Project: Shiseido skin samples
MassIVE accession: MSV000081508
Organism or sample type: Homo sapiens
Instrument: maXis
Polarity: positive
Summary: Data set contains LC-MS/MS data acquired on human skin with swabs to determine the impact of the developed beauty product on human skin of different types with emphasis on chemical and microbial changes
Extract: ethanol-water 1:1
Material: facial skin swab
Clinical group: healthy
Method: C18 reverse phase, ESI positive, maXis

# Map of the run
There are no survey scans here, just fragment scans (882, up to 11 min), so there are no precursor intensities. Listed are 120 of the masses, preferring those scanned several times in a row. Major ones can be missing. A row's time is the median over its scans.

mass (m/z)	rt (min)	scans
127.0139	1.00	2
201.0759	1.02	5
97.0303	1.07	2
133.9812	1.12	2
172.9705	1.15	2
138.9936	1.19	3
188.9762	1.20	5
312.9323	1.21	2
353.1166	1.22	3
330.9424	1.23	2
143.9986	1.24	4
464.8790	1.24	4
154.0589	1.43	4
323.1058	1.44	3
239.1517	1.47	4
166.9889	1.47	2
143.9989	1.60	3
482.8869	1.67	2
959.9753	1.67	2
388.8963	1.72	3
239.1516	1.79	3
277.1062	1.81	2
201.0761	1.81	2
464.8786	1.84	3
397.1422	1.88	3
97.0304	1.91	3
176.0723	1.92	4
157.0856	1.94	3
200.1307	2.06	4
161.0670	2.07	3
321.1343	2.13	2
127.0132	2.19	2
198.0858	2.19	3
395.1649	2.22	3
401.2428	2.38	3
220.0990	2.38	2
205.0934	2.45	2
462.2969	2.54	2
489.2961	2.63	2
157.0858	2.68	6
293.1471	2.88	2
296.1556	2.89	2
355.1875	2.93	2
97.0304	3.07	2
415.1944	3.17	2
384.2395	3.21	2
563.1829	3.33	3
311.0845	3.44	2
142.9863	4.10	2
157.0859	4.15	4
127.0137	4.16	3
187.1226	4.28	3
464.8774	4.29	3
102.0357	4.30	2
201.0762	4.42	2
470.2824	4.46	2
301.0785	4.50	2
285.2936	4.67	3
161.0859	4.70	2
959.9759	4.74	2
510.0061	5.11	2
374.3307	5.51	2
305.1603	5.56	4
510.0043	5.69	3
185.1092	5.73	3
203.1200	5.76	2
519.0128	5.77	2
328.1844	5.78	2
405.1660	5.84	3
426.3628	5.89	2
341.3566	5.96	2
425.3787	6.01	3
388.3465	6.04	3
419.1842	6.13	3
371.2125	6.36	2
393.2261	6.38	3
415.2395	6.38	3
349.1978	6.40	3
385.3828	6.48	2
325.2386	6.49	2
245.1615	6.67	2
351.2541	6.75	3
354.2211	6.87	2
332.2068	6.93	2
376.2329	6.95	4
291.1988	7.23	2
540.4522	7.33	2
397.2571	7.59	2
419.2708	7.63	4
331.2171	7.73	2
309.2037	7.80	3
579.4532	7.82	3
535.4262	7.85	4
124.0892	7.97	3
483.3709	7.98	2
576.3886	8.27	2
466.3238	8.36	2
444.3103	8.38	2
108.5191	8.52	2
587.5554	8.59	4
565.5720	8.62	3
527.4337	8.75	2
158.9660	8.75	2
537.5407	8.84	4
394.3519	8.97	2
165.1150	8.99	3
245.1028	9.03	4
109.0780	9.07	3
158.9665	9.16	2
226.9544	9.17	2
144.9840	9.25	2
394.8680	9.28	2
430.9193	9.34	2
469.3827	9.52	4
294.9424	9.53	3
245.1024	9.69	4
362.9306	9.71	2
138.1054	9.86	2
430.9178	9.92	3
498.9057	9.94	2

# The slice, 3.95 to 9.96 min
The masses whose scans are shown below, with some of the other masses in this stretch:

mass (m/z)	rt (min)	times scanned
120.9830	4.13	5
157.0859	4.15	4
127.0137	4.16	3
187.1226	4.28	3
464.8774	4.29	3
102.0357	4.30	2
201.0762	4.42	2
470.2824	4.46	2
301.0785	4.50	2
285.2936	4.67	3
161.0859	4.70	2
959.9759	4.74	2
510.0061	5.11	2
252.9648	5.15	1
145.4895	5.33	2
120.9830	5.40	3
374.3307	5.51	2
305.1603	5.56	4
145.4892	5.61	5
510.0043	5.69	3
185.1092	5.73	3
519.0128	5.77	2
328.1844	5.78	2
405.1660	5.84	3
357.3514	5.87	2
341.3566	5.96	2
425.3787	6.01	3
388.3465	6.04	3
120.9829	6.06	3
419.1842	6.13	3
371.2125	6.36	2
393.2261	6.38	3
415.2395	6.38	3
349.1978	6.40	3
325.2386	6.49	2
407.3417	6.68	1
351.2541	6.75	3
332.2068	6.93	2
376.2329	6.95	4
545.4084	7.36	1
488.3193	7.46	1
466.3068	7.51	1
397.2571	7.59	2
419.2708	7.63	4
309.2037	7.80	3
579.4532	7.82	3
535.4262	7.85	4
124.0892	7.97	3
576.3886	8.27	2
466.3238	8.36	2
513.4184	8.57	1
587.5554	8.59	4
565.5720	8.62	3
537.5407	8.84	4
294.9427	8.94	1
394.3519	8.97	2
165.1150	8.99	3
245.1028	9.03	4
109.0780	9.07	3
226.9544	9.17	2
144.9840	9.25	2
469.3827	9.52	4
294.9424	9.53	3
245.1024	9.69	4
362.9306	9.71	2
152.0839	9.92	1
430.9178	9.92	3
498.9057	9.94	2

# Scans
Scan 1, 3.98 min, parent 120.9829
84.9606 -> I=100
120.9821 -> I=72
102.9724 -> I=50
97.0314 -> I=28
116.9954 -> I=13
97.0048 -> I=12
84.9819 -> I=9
Neutral losses: H2O to 102.9724, 2 H2O to 84.9606.

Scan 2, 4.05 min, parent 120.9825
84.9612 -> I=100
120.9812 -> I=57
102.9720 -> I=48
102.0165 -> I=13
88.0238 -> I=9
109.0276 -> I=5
Reads as inorganic or metal-containing ion. A better scan would help confirm this. (p = 0.51)

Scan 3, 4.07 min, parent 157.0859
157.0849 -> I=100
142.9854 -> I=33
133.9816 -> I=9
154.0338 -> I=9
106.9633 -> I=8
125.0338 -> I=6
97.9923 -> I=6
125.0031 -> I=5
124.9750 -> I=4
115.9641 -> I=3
Reads as inorganic or metal-containing ion. A better scan would help confirm this. (p = 0.67)

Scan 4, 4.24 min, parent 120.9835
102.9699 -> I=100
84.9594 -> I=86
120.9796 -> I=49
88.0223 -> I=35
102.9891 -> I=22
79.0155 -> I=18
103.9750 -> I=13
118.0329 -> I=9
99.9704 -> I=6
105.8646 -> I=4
Reads as inorganic or metal-containing ion. A better scan would help confirm this. (p = 0.69)

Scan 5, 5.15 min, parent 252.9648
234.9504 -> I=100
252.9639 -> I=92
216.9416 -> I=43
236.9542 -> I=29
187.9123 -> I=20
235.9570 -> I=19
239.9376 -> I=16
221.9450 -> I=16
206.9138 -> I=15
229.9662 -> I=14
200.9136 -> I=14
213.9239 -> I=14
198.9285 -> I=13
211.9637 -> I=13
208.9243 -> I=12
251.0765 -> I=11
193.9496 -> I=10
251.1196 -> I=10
Reads as inorganic or metal-containing ion. A better scan would help confirm this. (p = 0.66)

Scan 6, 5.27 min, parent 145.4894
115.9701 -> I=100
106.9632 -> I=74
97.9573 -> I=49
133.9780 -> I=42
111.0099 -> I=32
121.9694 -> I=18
Reads as inorganic or metal-containing ion. A better scan would help confirm this. (p = 0.64)

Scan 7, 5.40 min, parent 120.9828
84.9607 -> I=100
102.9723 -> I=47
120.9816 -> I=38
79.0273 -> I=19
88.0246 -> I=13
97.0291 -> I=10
Neutral losses: H2O to 102.9723, 2 H2O to 84.9607.

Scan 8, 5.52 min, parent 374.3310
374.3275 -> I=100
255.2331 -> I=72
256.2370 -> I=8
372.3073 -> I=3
Ion formula probably C21H44NO4+. A better scan would help confirm this. (p = 0.83).
Peaks: 255.2331: C16H31O2+; 374.3275: C21H44NO4+ precursor

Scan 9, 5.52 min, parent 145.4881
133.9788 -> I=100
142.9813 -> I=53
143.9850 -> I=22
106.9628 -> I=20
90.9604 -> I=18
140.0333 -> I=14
Reads as inorganic or metal-containing ion. (p = 0.80)

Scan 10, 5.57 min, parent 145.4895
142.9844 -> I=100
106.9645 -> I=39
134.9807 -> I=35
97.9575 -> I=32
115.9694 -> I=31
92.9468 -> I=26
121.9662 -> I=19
Reads as inorganic or metal-containing ion. A better scan would help confirm this. (p = 0.77)

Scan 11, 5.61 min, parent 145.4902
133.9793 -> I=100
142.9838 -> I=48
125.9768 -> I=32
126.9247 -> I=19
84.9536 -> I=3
Reads as inorganic or metal-containing ion. A better scan would help confirm this. (p = 0.60)

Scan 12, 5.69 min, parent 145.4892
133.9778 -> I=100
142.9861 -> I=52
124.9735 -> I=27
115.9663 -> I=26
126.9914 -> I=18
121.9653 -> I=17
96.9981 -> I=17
Reads as inorganic or metal-containing ion. (p = 0.80)

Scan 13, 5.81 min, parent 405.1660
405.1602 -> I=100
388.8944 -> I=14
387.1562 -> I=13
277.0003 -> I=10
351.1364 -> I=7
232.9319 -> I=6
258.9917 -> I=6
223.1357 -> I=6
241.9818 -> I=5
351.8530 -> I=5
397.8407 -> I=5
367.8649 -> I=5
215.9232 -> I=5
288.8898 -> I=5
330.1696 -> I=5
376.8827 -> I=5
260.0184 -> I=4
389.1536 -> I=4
Neutral losses: H2O to 387.1562, 3 H2O to 351.1364.

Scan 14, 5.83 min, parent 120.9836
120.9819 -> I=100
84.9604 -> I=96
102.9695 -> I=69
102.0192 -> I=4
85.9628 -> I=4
Reads as inorganic or metal-containing ion. A better scan would help confirm this. (p = 0.70)

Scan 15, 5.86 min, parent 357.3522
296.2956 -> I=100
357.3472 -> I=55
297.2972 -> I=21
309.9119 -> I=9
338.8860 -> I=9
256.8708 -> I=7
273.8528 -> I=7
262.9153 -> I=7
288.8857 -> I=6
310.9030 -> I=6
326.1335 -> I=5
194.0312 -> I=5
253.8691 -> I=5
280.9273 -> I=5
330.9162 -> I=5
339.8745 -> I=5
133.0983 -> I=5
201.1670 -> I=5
Ion C21H45N2O2+, likely [M+H]+ of C21H44N2O2; structure open. A better scan would help confirm this. (p = 0.72).
Candidates for C21H44N2O2 [M+H]+, with the chance of each: 0.35 3-(hexadecanoylamino)-N,N-dimethylpropan-1-amine oxide, CCCCCCCCCCCCCCCC(=O)NCCC[N+](C)(C)[O-]; 0.65 none of these
Peaks: 133.0983: C5H13N2O2+; 296.2956: C19H38NO+; 357.3472: C21H45N2O2+ precursor

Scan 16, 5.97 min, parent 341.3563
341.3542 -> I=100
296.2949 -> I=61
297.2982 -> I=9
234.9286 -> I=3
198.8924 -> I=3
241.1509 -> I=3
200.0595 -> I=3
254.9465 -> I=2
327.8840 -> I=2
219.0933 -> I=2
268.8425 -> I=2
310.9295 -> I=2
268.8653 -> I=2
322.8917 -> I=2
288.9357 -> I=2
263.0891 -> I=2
Ion C21H45N2O+, likely [M+H]+ of C21H44N2O; structure open. A better scan would help confirm this. (p = 0.75).
Candidates for C21H44N2O [M+H]+, with the chance of each: 0.32 N-[3-(dimethylamino)propyl]hexadecanamide, CCCCCCCCCCCCCCCC(=O)NCCCN(C)C; 0.04 N-[2-(dimethylamino)ethyl]heptadecanamide, CCCCCCCCCCCCCCCCC(=O)NCCN(C)C; 0.64 none of these
Peaks: 296.2949: C19H38NO+; 341.3542: C21H45N2O+ precursor

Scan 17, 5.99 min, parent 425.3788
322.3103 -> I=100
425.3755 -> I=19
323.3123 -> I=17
[M+H]+ of C25H48N2O3; a weak lead is CCCCCCCCC=CCCCCCCCC(=O)NCCC[N+](C)(C)CC(=O)[O-] or something close to it. A better scan would help confirm this. (p = 0.63).
Peaks: 322.3103: C21H40NO+; 425.3755: C25H49N2O3+ precursor

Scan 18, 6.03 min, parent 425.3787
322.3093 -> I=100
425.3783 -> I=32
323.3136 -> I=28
[M+H]+ of C25H48N2O3; a weak lead is CCCCCCCCC=CCCCCCCCC(=O)NCCC[N+](C)(C)CC(=O)[O-] or something close to it. A better scan would help confirm this. (p = 0.54).
Peaks: 322.3093: C21H40NO+; 425.3783: C25H49N2O3+ precursor

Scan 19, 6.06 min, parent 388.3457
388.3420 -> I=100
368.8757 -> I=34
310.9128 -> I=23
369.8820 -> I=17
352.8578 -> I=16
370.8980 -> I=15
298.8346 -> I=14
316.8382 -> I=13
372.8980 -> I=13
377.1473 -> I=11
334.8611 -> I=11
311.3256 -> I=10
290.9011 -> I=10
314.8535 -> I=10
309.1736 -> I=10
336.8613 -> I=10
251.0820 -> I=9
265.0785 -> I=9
Ion formula probably C22H46NO4+. A better scan would help confirm this. Much of the strong signal is not assigned to this ion.

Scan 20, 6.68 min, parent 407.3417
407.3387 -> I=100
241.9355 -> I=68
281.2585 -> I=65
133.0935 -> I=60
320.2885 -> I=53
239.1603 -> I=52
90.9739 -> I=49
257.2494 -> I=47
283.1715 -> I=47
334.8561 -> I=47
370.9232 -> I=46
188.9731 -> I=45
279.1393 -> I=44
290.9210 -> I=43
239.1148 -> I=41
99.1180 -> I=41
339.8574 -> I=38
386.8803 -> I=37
Ion formula probably C22H47O6+. A better scan would help confirm this. Much of the strong signal is not assigned to this ion.

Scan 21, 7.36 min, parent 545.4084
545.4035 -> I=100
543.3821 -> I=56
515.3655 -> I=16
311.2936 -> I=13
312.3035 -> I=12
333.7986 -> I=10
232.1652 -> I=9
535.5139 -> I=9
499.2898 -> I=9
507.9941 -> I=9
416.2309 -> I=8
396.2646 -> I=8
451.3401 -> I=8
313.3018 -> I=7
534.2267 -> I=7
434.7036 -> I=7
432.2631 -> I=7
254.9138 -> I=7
Ion formula probably C28H58NaO8+. This ion alone may not settle the call.

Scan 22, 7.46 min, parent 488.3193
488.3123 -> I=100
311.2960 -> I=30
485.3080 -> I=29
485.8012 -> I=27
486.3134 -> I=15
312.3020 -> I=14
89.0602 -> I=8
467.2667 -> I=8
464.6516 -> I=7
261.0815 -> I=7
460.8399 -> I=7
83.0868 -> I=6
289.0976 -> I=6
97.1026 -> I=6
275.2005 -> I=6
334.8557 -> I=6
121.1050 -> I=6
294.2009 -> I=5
Unassigned.

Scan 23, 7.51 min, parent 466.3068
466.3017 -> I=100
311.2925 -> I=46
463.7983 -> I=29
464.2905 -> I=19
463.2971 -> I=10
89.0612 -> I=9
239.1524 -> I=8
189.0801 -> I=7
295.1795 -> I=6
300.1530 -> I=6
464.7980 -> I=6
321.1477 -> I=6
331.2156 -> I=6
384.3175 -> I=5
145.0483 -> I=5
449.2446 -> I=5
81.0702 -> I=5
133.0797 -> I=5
Unassigned.

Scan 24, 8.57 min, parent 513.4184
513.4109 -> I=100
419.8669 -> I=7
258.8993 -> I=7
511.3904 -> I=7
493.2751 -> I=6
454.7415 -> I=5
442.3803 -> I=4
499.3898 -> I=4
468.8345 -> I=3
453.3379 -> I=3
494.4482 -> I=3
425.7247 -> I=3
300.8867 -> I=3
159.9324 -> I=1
Ion formula probably C28H58NaO6+. This ion alone may not settle the call.

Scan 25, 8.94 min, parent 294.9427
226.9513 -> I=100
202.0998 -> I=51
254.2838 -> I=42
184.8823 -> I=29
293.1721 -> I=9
Reads as inorganic or metal-containing ion. A better scan would help confirm this. (p = 0.74)

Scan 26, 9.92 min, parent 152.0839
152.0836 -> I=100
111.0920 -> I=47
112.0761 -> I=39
Ion formula probably C7H10N3O+. A better scan would help confirm this.

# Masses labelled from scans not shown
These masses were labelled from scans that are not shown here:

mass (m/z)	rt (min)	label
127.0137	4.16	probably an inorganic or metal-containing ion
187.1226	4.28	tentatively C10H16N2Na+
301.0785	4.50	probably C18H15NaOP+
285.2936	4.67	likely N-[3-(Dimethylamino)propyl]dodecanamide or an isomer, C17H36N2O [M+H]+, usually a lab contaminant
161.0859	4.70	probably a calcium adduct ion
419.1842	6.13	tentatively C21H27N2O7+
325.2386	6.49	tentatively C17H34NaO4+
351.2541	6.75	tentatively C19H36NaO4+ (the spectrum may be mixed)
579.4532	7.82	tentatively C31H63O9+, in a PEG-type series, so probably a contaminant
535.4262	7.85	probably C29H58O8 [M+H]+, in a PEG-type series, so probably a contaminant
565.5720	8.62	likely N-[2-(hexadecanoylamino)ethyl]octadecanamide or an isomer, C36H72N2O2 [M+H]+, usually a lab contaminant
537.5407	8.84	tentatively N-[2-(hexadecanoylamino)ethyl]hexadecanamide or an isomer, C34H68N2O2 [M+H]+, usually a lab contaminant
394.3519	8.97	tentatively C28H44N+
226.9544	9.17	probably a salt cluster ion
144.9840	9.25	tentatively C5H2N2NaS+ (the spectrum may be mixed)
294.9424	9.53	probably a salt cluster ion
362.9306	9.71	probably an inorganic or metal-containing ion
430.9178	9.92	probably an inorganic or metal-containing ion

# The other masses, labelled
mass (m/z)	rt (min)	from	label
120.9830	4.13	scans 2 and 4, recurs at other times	probably an inorganic or metal-containing ion (perhaps background, or a peak's tail)
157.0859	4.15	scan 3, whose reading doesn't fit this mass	no label
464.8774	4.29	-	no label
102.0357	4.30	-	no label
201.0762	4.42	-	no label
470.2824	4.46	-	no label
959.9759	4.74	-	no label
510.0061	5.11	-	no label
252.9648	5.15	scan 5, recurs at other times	probably an inorganic or metal-containing ion (perhaps background, or a peak's tail)
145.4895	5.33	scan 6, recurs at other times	probably an inorganic or metal-containing ion (perhaps background, or a peak's tail)
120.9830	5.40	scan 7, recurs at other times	no label (perhaps background, or a peak's tail)
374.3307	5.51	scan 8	tentatively C21H44NO4+
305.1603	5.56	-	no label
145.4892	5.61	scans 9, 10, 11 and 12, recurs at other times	probably an inorganic or metal-containing ion (perhaps background, or a peak's tail)
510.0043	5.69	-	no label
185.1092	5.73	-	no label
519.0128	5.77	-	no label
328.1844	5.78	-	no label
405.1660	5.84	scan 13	no label
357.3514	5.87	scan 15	probably C21H44N2O2 [M+H]+
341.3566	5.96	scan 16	probably C21H44N2O [M+H]+
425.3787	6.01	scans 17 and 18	tentatively CCCCCCCCC=CCCCCCCCC(=O)NCCC[N+](C)(C)CC(=O)[O-] or an isomer, C25H48N2O3 [M+H]+, usually a lab contaminant
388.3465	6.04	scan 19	tentatively C22H46NO4+ (the spectrum may be mixed)
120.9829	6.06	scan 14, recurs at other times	probably an inorganic or metal-containing ion (perhaps background, or a peak's tail)
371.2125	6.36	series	probably a PEG-type polymer or detergent, one of a series 44.026 Da apart in neutral mass
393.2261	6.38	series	probably a PEG-type polymer or detergent, one of a series 44.026 Da apart in neutral mass
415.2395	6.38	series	probably a PEG-type polymer or detergent, one of a series 44.026 Da apart in neutral mass
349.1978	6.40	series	probably a PEG-type polymer or detergent, one of a series 44.026 Da apart in neutral mass
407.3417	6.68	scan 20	tentatively C22H47O6+ (the spectrum may be mixed)
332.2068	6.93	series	probably a PEG-type polymer or detergent, one of a series 44.026 Da apart in neutral mass
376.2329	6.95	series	probably a PEG-type polymer or detergent, one of a series 44.026 Da apart in neutral mass
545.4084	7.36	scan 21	tentatively C28H58NaO8+
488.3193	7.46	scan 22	no label
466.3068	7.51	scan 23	no label
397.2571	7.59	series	probably a PEG-type polymer or detergent, one of a series 44.026 Da apart in neutral mass
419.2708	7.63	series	probably a PEG-type polymer or detergent, one of a series 44.026 Da apart in neutral mass
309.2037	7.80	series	probably a PEG-type polymer or detergent, one of a series 44.026 Da apart in neutral mass
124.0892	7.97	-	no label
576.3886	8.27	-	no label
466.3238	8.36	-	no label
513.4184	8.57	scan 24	tentatively C28H58NaO6+
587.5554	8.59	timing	probably [M+Na]+ of the molecule that gives 565.5720 (likely N-[2-(hexadecanoylamino)ethyl]octadecanamide or an isomer), usually a lab contaminant
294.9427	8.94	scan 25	probably an inorganic or metal-containing ion
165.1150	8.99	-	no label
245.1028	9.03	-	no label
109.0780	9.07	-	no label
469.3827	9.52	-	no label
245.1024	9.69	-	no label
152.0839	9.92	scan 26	tentatively C7H10N3O+
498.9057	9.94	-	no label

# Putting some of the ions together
- At 8.62 min, 2 masses probably come from one molecule, likely N-[2-(hexadecanoylamino)ethyl]octadecanamide or an isomer (C36H72N2O2), usually a lab contaminant: 565.5720 [M+H]+ and 587.5554 [M+Na]+.